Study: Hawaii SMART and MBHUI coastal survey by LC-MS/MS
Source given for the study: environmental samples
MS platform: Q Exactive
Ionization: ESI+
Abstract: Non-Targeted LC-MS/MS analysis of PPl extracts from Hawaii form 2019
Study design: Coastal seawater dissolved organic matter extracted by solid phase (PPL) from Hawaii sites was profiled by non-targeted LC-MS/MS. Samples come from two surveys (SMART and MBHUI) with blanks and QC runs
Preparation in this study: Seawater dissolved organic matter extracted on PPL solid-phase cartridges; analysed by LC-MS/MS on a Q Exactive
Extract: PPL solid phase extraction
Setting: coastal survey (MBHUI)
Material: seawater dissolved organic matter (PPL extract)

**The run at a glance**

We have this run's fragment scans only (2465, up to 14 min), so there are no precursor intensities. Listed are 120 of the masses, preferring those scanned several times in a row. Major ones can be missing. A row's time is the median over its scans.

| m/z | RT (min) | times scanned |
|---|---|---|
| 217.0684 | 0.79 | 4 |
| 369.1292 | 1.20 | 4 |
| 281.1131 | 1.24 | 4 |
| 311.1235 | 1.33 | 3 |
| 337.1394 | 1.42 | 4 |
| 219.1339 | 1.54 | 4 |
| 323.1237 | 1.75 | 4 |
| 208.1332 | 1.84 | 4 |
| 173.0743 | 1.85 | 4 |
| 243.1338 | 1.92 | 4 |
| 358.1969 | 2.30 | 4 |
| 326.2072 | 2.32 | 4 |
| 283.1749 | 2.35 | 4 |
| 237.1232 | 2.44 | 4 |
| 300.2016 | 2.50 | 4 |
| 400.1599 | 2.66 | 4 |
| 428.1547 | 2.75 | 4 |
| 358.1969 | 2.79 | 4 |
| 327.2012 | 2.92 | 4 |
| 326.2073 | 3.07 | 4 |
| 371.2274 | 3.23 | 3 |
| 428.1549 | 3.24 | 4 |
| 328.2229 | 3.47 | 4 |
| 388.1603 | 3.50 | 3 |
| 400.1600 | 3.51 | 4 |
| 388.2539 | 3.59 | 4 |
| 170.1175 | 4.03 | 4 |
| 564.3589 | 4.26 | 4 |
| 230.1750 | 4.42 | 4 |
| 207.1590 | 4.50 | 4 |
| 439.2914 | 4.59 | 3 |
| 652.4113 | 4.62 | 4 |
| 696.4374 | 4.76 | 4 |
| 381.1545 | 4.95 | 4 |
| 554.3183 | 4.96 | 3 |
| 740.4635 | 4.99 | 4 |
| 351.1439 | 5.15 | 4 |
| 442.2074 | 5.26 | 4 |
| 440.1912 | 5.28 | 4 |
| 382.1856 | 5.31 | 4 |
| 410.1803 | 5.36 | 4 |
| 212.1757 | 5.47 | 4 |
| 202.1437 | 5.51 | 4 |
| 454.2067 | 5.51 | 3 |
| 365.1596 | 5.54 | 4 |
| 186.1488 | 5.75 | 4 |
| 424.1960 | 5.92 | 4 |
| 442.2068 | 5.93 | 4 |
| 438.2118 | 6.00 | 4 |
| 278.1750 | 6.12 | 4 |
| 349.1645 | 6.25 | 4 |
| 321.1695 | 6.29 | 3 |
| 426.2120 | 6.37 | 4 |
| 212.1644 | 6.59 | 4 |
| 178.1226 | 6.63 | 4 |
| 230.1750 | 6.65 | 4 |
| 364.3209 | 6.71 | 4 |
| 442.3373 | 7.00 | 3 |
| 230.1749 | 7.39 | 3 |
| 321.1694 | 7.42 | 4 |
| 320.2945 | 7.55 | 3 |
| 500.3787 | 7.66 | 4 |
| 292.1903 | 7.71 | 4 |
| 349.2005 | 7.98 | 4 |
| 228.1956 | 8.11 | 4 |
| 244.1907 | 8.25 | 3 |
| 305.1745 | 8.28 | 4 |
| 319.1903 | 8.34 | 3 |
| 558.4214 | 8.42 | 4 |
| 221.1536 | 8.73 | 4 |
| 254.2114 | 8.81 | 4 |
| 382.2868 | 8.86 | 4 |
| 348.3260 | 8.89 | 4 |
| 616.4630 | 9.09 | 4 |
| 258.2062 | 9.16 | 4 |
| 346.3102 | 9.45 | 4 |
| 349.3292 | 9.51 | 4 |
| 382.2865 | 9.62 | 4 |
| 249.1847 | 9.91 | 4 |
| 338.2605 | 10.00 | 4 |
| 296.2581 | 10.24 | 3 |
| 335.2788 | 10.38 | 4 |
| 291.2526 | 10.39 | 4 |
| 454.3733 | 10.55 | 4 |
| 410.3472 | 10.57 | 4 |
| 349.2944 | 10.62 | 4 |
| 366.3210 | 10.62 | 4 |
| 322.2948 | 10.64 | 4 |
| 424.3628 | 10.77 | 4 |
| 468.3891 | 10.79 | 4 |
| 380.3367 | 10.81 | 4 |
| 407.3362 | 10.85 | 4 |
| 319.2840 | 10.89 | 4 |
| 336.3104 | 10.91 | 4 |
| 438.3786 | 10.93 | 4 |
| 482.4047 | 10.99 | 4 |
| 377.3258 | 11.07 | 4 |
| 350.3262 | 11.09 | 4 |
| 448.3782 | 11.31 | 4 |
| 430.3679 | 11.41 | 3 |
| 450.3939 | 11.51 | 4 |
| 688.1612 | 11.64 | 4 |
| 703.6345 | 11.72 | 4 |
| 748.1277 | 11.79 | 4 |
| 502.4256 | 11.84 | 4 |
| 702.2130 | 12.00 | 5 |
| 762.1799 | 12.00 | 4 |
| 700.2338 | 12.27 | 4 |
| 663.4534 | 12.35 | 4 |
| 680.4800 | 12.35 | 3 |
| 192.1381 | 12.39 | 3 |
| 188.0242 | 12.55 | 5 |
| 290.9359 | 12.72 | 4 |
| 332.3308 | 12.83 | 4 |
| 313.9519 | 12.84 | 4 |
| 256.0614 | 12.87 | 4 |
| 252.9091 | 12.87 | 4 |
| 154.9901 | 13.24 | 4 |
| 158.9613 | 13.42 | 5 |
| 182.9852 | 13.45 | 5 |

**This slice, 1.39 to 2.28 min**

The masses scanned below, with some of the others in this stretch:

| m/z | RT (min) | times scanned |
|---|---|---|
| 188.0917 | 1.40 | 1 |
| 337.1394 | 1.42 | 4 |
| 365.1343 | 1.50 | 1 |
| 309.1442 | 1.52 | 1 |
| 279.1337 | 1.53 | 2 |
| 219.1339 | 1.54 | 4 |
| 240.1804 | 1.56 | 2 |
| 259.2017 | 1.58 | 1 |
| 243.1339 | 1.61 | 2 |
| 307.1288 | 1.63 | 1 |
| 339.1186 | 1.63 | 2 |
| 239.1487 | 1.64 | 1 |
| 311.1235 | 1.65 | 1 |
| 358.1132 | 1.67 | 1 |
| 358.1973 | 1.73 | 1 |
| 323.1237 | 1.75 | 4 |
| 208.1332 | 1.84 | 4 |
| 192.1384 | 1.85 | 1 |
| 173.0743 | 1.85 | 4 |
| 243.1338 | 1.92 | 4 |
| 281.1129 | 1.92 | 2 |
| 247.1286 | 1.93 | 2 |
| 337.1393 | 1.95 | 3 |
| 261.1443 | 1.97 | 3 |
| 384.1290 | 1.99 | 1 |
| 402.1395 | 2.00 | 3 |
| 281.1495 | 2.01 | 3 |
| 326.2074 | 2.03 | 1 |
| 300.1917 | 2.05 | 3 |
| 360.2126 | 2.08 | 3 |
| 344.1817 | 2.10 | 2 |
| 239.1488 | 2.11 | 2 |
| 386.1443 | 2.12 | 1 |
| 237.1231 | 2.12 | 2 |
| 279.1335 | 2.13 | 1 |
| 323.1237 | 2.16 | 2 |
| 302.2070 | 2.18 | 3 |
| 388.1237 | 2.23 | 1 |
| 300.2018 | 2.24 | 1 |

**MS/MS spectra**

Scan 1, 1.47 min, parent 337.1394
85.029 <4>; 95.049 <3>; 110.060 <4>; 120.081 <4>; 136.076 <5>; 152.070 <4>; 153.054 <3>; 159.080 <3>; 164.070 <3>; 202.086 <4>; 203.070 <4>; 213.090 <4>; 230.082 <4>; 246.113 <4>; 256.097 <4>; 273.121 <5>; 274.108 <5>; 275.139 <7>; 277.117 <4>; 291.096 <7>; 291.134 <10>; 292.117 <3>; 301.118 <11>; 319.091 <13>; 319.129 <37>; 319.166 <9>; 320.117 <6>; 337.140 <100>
Ion C16H21N2O6+, likely [M+H]+ of C16H20N2O6; structure open.
Peaks: 85.029 C4H5O2+; 95.049 C6H7O+; 110.060 C6H8NO+; 120.081 C8H10N+; 136.076 C8H10NO+; 152.070 C8H10NO2+; 153.054 C8H9O3+; 159.080 C11H11O+; 164.070 C9H10NO2+; 202.086 C12H12NO2+; 203.070 C12H11O3+; 230.082 C13H12NO3+; 246.113 C14H16NO3+ loss of C2H5NO3; 256.097 C15H14NO3+; 273.121 C12H19NO6+•; 274.108 C15H16NO4+ loss of CH5NO2; 275.139 C15H19N2O3+ loss of CH2O3; 291.134 C15H19N2O4+ loss of CH2O2; 319.129 C16H19N2O5+ loss of H2O; 337.140 C16H21N2O6+ precursor

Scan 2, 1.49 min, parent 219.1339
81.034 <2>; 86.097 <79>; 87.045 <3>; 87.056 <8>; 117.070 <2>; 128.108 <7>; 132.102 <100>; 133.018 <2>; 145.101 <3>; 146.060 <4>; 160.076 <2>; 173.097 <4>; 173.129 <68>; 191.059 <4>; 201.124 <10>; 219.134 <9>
Tentative: Serylleucine (C9H18N2O4, [M+H]+), CC(C)CC(NC(=O)C(N)CO)C(=O)O, or a close isomer. (Carboxylic acids and derivatives).
Peaks: 86.097 C5H12N+; 87.056 C3H7N2O+; 132.102 C6H14NO2+ loss of C3H5NO2; 173.129 C8H17N2O2+ loss of CH2O2; 201.124 C9H17N2O3+ loss of H2O; 219.134 C9H19N2O4+ precursor

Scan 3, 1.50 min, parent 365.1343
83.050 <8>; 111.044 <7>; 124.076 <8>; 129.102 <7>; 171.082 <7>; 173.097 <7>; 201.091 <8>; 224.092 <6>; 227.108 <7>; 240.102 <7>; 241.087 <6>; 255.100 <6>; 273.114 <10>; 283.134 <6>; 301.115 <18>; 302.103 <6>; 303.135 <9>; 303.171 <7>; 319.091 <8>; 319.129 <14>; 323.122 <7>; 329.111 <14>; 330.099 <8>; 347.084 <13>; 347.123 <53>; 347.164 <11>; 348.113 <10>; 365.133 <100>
The ion is C17H21N2O7+.

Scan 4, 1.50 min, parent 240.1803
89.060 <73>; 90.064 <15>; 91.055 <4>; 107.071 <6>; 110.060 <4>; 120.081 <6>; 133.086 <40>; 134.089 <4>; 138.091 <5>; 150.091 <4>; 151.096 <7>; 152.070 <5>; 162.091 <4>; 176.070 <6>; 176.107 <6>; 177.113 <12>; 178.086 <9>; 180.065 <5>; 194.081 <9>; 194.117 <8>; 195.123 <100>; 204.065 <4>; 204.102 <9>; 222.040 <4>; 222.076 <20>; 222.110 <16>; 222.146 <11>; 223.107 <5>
[M+NH4]+ of C10H22O5; best candidate, uncertain: 3,6,9,12-Tetraoxatetradecan-1-ol, CCOCCOCCOCCOCCO.
Structure candidates for C10H22O5 [M+NH4]+, most likely first: 0.59 3,6,9,12-Tetraoxatetradecan-1-ol, CCOCCOCCOCCOCCO; 0.41 not listed
Peaks: 89.060 C4H9O2+; 91.055 C7H7+; 107.071 C4H11O3+; 151.096 C6H15O4+ loss of C4H11NO; 177.113 C8H17O4+; 195.123 C8H19O5+ loss of C2H7N

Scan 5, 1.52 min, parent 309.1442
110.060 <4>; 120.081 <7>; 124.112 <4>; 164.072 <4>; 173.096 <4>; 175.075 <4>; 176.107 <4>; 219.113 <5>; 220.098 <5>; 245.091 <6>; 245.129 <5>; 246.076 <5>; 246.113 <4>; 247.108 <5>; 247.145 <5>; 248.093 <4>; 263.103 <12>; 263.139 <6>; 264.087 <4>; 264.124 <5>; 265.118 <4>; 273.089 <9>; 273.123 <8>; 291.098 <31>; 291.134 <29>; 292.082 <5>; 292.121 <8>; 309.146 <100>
The ion is C15H21N2O5+.
Peaks: 110.060 C6H8NO+; 120.081 C8H10N+; 124.112 C8H14N+; 164.072 C9H10NO2+; 173.096 C12H13O+; 175.075 C11H11O2+; 176.107 C11H14NO+; 219.113 C12H15N2O2+ loss of C3H6O3; 220.098 C12H14NO3+ loss of C3H7NO2; 245.129 C14H17N2O2+ loss of CH2O2 + H2O; 246.076 C13H12NO4+; 246.113 C14H16NO3+ loss of CH5NO2; 247.108 C13H15N2O3+ loss of C2H6O2; 247.145 C14H19N2O2+ loss of CH2O3; 248.093 C13H14NO4+ loss of C2H7NO; 263.103 C13H15N2O4+ loss of C2H6O; 263.139 C14H19N2O3+ loss of CH2O2; 264.087 C13H14NO5+ loss of C2H7N; 264.124 C14H18NO4+ loss of CH3NO; 265.118 C13H17N2O4+ loss of C2H4O; 273.123 C15H17N2O3+ loss of 2 H2O; 291.134 C15H19N2O4+ loss of H2O; 309.146 C15H21N2O5+ precursor

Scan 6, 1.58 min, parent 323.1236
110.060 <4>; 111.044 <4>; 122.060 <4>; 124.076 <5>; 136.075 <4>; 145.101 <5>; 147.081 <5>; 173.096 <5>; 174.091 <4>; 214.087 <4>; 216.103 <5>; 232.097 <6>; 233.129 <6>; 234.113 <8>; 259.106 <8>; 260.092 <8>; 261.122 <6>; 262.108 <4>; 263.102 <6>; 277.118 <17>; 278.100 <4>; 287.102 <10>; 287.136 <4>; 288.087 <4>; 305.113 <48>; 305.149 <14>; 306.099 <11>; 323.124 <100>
The ion is C15H19N2O6+.

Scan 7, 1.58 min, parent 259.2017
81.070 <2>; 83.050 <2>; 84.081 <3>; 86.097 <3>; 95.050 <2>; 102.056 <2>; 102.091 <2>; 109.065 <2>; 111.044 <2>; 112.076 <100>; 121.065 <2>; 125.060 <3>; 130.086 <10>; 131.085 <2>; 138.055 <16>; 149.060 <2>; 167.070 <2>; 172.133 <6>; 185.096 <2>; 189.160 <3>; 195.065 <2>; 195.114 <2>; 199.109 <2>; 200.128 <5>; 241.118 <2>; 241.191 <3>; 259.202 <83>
The ion is C13H27N2O3+.
Peaks: 112.076 C6H10NO+; 130.086 C6H12NO2+; 138.055 C7H8NO2+; 172.133 C9H18NO2+ loss of C4H9NO; 200.128 C10H18NO3+ loss of C3H9N; 259.202 C13H27N2O3+ precursor

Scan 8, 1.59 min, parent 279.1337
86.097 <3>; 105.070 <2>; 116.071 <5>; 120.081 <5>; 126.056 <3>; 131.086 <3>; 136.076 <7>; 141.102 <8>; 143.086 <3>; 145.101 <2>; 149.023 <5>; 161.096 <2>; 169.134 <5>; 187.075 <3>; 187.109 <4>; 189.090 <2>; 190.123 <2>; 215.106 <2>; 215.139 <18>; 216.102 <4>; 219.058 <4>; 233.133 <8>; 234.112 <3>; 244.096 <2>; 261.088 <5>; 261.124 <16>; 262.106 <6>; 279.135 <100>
Ion C14H19N2O4+, likely [M+H]+ of C14H18N2O4; structure open.
Peaks: 86.097 C5H12N+; 105.070 C8H9+; 116.071 C5H10NO2+; 120.081 C8H10N+; 126.056 C6H8NO2+; 131.086 C10H11+; 136.076 C8H10NO+; 141.102 C7H13N2O+; 143.086 C11H11+; 145.101 C11H13+; 149.023 C8H5O3+; 161.096 C11H13O+; 187.075 C12H11O2+ loss of C2H8N2O2; 187.109 C8H15N2O3+ loss of C6H4O; 190.123 C12H16NO+ loss of C2H3NO3; 216.102 C13H14NO2+ loss of CH5NO2; 234.112 C13H16NO3+ loss of CH3NO; 261.124 C14H17N2O3+ loss of H2O; 279.135 C14H19N2O4+ precursor

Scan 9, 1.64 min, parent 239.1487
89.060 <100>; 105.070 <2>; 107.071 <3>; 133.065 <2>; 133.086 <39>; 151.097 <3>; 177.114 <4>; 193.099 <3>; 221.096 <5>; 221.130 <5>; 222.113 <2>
Likely pentaethylene glycol, OCCOCCOCCOCCOCCO (C10H22O6, [M+H]+).
Structure candidates for C10H22O6 [M+H]+, most likely first: 0.82 pentaethylene glycol, OCCOCCOCCOCCOCCO; 0.18 not listed
Peaks: 89.060 C4H9O2+ (*CCOCCO); 133.086 C6H13O3+ (*CCOCCOCCO)

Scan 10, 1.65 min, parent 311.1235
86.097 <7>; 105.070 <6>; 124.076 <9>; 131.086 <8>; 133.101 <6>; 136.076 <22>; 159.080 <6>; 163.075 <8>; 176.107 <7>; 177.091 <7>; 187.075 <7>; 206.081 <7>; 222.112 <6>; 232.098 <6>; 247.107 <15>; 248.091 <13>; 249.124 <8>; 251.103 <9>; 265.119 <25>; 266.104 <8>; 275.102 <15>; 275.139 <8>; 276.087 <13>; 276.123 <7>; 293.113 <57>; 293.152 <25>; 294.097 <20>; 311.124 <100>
Ion C14H19N2O6+, likely [M+H]+ of C14H18N2O6; structure open.
Peaks: 86.097 C5H12N+; 105.070 C8H9+; 124.076 C7H10NO+; 131.086 C10H11+; 133.101 C10H13+; 136.076 C8H10NO+; 159.080 C11H11O+; 163.075 C10H11O2+; 176.107 C11H14NO+; 177.091 C11H13O2+; 187.075 C12H11O2+; 206.081 C11H12NO3+; 222.112 C12H16NO3+ loss of C2H3NO3; 232.098 C13H14NO3+ loss of CH5NO3; 249.124 C13H17N2O3+ loss of CH2O3; 251.103 C12H15N2O4+ loss of C2H4O2; 265.119 C13H17N2O4+ loss of CH2O2; 266.104 C13H16NO5+ loss of CH3NO; 276.087 C14H14NO5+ loss of H2O + NH3; 294.097 C14H16NO6+ loss of NH3; 311.124 C14H19N2O6+ precursor

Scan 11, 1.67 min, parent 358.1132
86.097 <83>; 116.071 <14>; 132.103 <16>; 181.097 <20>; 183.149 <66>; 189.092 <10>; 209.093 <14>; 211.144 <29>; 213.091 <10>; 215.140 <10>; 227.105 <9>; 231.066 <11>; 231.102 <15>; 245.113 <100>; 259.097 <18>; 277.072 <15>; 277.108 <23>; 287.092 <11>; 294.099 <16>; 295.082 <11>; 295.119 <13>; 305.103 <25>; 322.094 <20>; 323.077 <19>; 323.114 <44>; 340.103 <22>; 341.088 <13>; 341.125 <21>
Neutral losses: H2O to 340.103, H2O + NH3 to 323.077, 2 H2O to 322.094, CH2O2 + H2O to 294.099. Low-mass fragments fit 132.103 C6H14NO2+, 116.071 C5H10NO2+, 86.097 C5H12N+. Commonly read as 86.097 (leucine or isoleucine immonium), though other structures fit. Formula: undetermined. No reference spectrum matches.

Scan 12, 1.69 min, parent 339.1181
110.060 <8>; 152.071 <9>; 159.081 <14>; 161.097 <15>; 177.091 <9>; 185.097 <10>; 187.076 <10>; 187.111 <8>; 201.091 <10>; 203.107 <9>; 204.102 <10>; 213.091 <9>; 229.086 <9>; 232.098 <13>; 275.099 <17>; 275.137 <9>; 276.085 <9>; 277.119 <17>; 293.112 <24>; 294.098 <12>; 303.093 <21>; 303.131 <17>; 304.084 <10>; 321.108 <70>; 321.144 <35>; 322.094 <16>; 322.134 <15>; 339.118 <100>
Tentative composition C15H19N2O7+.

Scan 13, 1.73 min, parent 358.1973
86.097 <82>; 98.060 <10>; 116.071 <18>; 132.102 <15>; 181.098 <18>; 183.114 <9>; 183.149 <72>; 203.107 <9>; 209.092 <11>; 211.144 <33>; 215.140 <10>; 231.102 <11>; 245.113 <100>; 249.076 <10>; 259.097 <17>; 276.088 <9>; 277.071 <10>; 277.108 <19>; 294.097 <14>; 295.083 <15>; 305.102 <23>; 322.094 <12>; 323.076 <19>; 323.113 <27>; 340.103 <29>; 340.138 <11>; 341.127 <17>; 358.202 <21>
Ion C16H28N3O6+, likely [M+H]+ of C16H27N3O6; structure open.
Structure candidates for C16H27N3O6 [M+H]+, most likely first: 0.16 Ile-Pro-Glu, CCC(C)C(N)C(=O)N1CCCC1C(=O)NC(CCC(=O)O)C(=O)O; 0.15 Leu-Pro-Glu, CC(C)CC(N)C(=O)N1CCCC1C(=O)NC(CCC(=O)O)C(=O)O; 0.06 Ile-Glu-Pro, CCC(C)C(N)C(=O)NC(CCC(=O)O)C(=O)N1CCCC1C(=O)O; 0.03 CCC(C)C(N)C(=O)N1CCCC1C(=O)NC(C(=O)O)C(C)C(=O)O (in silico); 0.60 not listed
Peaks: 86.097 C5H12N+; 98.060 C5H8NO+; 116.071 C5H10NO2+; 132.102 C6H14NO2+; 181.098 C9H13N2O2+; 183.114 C9H15N2O2+; 183.149 C10H19N2O+; 203.107 C13H15O2+; 209.092 C10H13N2O3+; 211.144 C11H19N2O2+; 215.140 C10H19N2O3+; 231.102 C14H15O3+; 245.113 C10H17N2O5+; 358.202 C16H28N3O6+ precursor

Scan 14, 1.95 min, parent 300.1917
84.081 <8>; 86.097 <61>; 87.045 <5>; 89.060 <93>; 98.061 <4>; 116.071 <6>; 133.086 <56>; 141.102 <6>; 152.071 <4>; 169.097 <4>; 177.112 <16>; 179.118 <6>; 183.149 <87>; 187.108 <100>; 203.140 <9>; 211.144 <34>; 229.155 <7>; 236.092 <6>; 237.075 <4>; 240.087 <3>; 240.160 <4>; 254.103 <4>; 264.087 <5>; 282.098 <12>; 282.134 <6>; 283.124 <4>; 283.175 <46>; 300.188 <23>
Tentative composition C14H26N3O4+. The call may need more than this one scan.
Structure candidates for C14H25N3O4 [M+H]+, most likely first: 0.16 Ala-Pro-Ile, CCC(C)C(NC(=O)C1CCCN1C(=O)C(C)N)C(=O)O; 0.05 Ala-Ile-Pro, CCC(C)C(NC(=O)C(C)N)C(=O)N1CCCC1C(=O)O; 0.03 Ala-Pro-Leu, CC(C)CC(NC(=O)C1CCCN1C(=O)C(C)N)C(=O)O; 0.76 not listed
Peaks: 84.081 C5H10N+; 86.097 C5H12N+; 87.045 C4H7O2+; 116.071 C5H10NO2+; 141.102 C7H13N2O+; 152.071 C8H10NO2+; 179.118 C10H15N2O+; 183.149 C10H19N2O+; 187.108 C8H15N2O3+; 203.140 C9H19N2O3+ loss of C5H7NO; 211.144 C11H19N2O2+ loss of C3H7NO2; 229.155 C11H21N2O3+ loss of C3H5NO; 240.160 C13H22NO3+ loss of CH4N2O

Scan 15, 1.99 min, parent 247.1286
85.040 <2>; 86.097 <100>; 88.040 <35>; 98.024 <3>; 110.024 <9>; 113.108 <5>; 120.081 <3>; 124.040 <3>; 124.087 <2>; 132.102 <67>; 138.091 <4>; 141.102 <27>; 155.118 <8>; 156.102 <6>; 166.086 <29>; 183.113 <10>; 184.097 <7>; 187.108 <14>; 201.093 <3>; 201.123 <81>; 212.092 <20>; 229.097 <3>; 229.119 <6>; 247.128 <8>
Ion C10H19N2O5+, likely [M+H]+ of C10H18N2O5; structure open.
Structure candidates for C10H18N2O5 [M+H]+, most likely first: 0.43 beta-Aspartylleucine, CC(C)CC(NC(=O)CC(N)C(=O)O)C(=O)O; 0.03 Asp-Ile, CCC(C)C(NC(=O)C(N)CC(=O)O)C(=O)O; 0.54 not listed
Peaks: 86.097 C5H12N+; 88.040 C3H6NO2+; 110.024 C5H4NO2+; 113.108 C6H13N2+; 132.102 C6H14NO2+; 138.091 C8H12NO+; 141.102 C7H13N2O+; 155.118 C8H15N2O+ loss of C2H4O4; 156.102 C8H14NO2+ loss of C2H5NO3; 166.086 C9H12NO2+; 183.113 C9H15N2O2+ loss of CH2O2 + H2O; 184.097 C9H14NO3+ loss of CH5NO2; 187.108 C8H15N2O3+ loss of C2H4O2; 201.123 C9H17N2O3+ loss of CH2O2; 212.092 C10H14NO4+ loss of H2O + NH3; 229.119 C10H17N2O4+ loss of H2O; 247.128 C10H19N2O5+ precursor

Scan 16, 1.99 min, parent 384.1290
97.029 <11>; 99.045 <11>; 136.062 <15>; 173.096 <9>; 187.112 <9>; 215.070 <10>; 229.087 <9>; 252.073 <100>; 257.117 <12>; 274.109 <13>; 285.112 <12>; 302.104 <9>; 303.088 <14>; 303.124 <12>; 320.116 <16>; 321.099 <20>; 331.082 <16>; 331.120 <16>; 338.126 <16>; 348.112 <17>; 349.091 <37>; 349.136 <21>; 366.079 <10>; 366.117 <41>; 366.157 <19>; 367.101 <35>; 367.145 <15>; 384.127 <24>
The ion is C17H22NO9+.

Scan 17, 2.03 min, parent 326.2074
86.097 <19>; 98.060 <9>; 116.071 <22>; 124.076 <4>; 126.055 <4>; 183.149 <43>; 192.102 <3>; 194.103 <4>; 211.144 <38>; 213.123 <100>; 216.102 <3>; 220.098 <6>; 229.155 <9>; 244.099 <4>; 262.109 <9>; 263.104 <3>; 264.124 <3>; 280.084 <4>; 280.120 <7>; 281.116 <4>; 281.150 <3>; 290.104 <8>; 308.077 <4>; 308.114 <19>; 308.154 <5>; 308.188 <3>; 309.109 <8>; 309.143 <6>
Tentative formulas, best first: C16H28N3O4+ 0.67. Top candidate: [M+H]+ of C16H27N3O4. Under C16H28N3O4+: fragments: 229.155 C11H21N2O3+, 213.123 C10H17N2O3+, 211.144 C11H19N2O2+, 183.149 C10H19N2O+, 126.055 C6H8NO2+, 124.076 C7H10NO+, 116.071 C5H10NO2+, 98.060 C5H8NO+, 86.097 C5H12N+. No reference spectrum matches.

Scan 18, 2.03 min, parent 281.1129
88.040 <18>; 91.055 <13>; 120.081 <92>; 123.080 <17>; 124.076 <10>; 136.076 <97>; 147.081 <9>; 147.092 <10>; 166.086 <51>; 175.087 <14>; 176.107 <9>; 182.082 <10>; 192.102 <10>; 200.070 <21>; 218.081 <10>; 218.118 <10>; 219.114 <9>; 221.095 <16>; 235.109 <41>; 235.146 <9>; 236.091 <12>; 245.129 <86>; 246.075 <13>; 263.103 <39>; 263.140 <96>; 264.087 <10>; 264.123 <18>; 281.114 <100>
Ion C13H17N2O5+, likely [M+H]+ of C13H16N2O5; structure open.
Peaks: 88.040 C3H6NO2+; 91.055 C7H7+; 120.081 C8H10N+; 124.076 C7H10NO+; 136.076 C8H10NO+; 147.081 C10H11O+; 147.092 C9H11N2+; 166.086 C9H12NO2+; 175.087 C10H11N2O+; 176.107 C11H14NO+; 182.082 C9H12NO3+ loss of C4H5NO2; 192.102 C11H14NO2+ loss of C2H3NO3; 200.070 C12H10NO2+; 218.081 C12H12NO3+ loss of CH5NO2; 219.114 C12H15N2O2+ loss of CH2O3; 236.091 C12H14NO4+ loss of CH3NO; 263.103 C13H15N2O4+ loss of H2O; 264.087 C13H14NO5+ loss of NH3; 281.114 C13H17N2O5+ precursor

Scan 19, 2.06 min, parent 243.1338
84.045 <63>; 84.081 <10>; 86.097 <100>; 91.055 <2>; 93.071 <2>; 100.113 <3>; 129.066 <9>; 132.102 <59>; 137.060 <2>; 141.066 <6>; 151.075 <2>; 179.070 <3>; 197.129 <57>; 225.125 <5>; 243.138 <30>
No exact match. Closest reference: Pyroglutamylvaline, CC(C)C(NC(=O)C1CCC(=O)N1)C(=O)O ([M+H]+ 229.1183), shifted by +14.0157 (+CH2). That gives C11H18N2O4 ([M+H]+). Suggests one more CH2 (methylated form or homolog). The link is tentative.
Peaks: 84.045 C4H6NO+; 84.081 C5H10N+; 86.097 C5H12N+; 100.113 C6H14N+; 129.066 C5H9N2O2+; 132.102 C6H14NO2+; 197.129 C10H17N2O2+ loss of CH2O2

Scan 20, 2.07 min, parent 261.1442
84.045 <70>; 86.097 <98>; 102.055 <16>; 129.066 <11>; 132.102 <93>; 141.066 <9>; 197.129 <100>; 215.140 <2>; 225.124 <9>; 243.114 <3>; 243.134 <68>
The ion is C11H21N2O5+.
Peaks: 84.045 C4H6NO+; 86.097 C5H12N+; 102.055 C4H8NO2+; 129.066 C5H9N2O2+; 132.102 C6H14NO2+; 141.066 C6H9N2O2+; 197.129 C10H17N2O2+ loss of CH2O2 + H2O; 225.124 C11H17N2O3+ loss of 2 H2O; 243.134 C11H19N2O4+ loss of H2O

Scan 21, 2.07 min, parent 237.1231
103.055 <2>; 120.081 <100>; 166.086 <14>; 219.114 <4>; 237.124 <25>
Ion C12H17N2O3+, likely [M+H]+ of C12H16N2O3; structure open. Class: Carboxylic acids and derivatives.
Structure candidates for C12H16N2O3 [M+H]+, most likely first: 0.14 2-(ethylcarbamoylamino)-3-phenylpropanoic acid, CCNC(=O)NC(Cc1ccccc1)C(=O)O; 0.11 Ala-phe, CC(N)C(=O)NC(Cc1ccccc1)C(=O)O; 0.05 beta-Ala-Phe, NCCC(=O)NC(Cc1ccccc1)C(=O)O; 0.70 not listed
Peaks: 120.081 C8H10N+; 166.086 C9H12NO2+ loss of C3H5NO; 219.114 C12H15N2O2+ loss of H2O; 237.124 C12H17N2O3+ precursor

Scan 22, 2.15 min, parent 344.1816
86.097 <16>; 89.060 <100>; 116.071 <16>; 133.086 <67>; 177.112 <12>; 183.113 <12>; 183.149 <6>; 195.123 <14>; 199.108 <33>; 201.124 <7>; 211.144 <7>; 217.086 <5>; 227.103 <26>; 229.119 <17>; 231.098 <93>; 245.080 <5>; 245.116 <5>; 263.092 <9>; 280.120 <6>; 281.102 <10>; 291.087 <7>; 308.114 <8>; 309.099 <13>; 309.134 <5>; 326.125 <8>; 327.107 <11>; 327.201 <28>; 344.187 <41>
[M+H]+ of C15H25N3O6; a weak lead is Leu-Asp-Pro, CC(C)CC(N)C(=O)NC(CC(=O)O)C(=O)N1CCCC1C(=O)O or something close to it.
Peaks: 86.097 C5H12N+; 89.060 C4H9O2+; 116.071 C5H10NO2+; 133.086 C6H13O3+; 177.112 C8H17O4+; 183.113 C9H15N2O2+; 183.149 C10H19N2O+; 195.123 C8H19O5+; 199.108 C9H15N2O3+; 201.124 C9H17N2O3+; 211.144 C11H19N2O2+; 217.086 C13H13O3+; 227.103 C10H15N2O4+; 229.119 C10H17N2O4+; 231.098 C9H15N2O5+; 344.187 C15H26N3O6+ precursor

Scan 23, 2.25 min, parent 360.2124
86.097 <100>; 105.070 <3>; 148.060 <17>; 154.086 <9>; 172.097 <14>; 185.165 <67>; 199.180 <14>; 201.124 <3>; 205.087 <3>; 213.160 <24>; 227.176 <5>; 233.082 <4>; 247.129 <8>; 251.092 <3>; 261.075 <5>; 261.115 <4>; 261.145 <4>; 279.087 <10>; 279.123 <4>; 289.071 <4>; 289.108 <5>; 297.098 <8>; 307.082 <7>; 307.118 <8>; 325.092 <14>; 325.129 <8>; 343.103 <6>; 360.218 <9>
Ion C16H30N3O6+, likely [M+H]+ of C16H29N3O6; structure open.
Structure candidates for C16H29N3O6 [M+H]+, most likely first: 0.18 Leu-Val-Glu, CC(C)CC(N)C(=O)NC(C(=O)NC(CCC(=O)O)C(=O)O)C(C)C; 0.09 Ile-Val-Glu, CCC(C)C(N)C(=O)NC(C(=O)NC(CCC(=O)O)C(=O)O)C(C)C; 0.04 Val-Leu-Glu, CC(C)CC(NC(=O)C(N)C(C)C)C(=O)NC(CCC(=O)O)C(=O)O; 0.69 not listed
Peaks: 86.097 C5H12N+; 148.060 C5H10NO4+; 154.086 C8H12NO2+; 172.097 C8H14NO3+; 185.165 C10H21N2O+; 199.180 C11H23N2O+; 213.160 C11H21N2O2+; 227.176 C12H23N2O2+; 247.129 C10H19N2O5+; 261.145 C11H21N2O5+ loss of C5H9NO; 360.218 C16H30N3O6+ precursor

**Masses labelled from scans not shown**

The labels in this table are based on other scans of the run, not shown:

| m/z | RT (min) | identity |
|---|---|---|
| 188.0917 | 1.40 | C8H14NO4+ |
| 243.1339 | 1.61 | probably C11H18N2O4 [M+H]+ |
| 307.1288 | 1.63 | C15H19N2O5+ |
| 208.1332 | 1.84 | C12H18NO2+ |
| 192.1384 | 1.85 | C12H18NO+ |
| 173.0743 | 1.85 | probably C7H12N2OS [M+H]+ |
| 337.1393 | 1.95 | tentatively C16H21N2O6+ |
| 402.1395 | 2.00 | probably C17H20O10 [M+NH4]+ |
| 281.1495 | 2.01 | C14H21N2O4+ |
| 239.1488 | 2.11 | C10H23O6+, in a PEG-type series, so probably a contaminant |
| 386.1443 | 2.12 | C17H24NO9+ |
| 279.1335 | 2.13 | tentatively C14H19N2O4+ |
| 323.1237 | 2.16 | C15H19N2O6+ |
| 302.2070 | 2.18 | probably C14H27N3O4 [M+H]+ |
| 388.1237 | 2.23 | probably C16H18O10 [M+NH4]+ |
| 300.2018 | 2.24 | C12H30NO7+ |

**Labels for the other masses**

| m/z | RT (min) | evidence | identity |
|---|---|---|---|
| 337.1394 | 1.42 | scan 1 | probably C16H20N2O6 [M+H]+ |
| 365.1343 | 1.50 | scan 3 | probably C17H21N2O7+ |
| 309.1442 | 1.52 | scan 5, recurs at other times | C15H21N2O5+ (perhaps background, or a peak's tail) |
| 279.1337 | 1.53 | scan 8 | probably C14H18N2O4 [M+H]+ |
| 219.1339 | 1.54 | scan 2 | tentatively Serylleucine or an isomer, C9H18N2O4 [M+H]+ |
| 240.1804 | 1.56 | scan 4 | tentatively 3,6,9,12-Tetraoxatetradecan-1-ol, C10H22O5 [M+NH4]+, usually a lab contaminant |
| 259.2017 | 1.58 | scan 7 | C13H27N2O3+ |
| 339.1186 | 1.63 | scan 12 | tentatively C15H19N2O7+ |
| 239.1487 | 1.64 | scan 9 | likely pentaethylene glycol, C10H22O6 [M+H]+, usually a lab contaminant |
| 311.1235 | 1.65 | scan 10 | probably C14H18N2O6 [M+H]+ |
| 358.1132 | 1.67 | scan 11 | unknown |
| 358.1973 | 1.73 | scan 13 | probably C16H27N3O6 [M+H]+ |
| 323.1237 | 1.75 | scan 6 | probably C15H19N2O6+ |
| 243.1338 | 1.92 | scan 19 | probably C11H18N2O4 [M+H]+ |
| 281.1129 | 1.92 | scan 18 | probably C13H16N2O5 [M+H]+ |
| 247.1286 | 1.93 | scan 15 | probably C10H18N2O5 [M+H]+ |
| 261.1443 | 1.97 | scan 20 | C11H21N2O5+ |
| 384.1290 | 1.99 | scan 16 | probably C17H22NO9+ |
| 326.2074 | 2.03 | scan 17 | unknown |
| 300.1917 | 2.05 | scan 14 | tentatively C14H26N3O4+ |
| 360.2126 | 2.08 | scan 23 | probably C16H29N3O6 [M+H]+ |
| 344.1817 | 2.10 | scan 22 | tentatively Leu-Asp-Pro or an isomer, C15H25N3O6 [M+H]+ |
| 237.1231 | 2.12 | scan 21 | probably C12H16N2O3 [M+H]+ |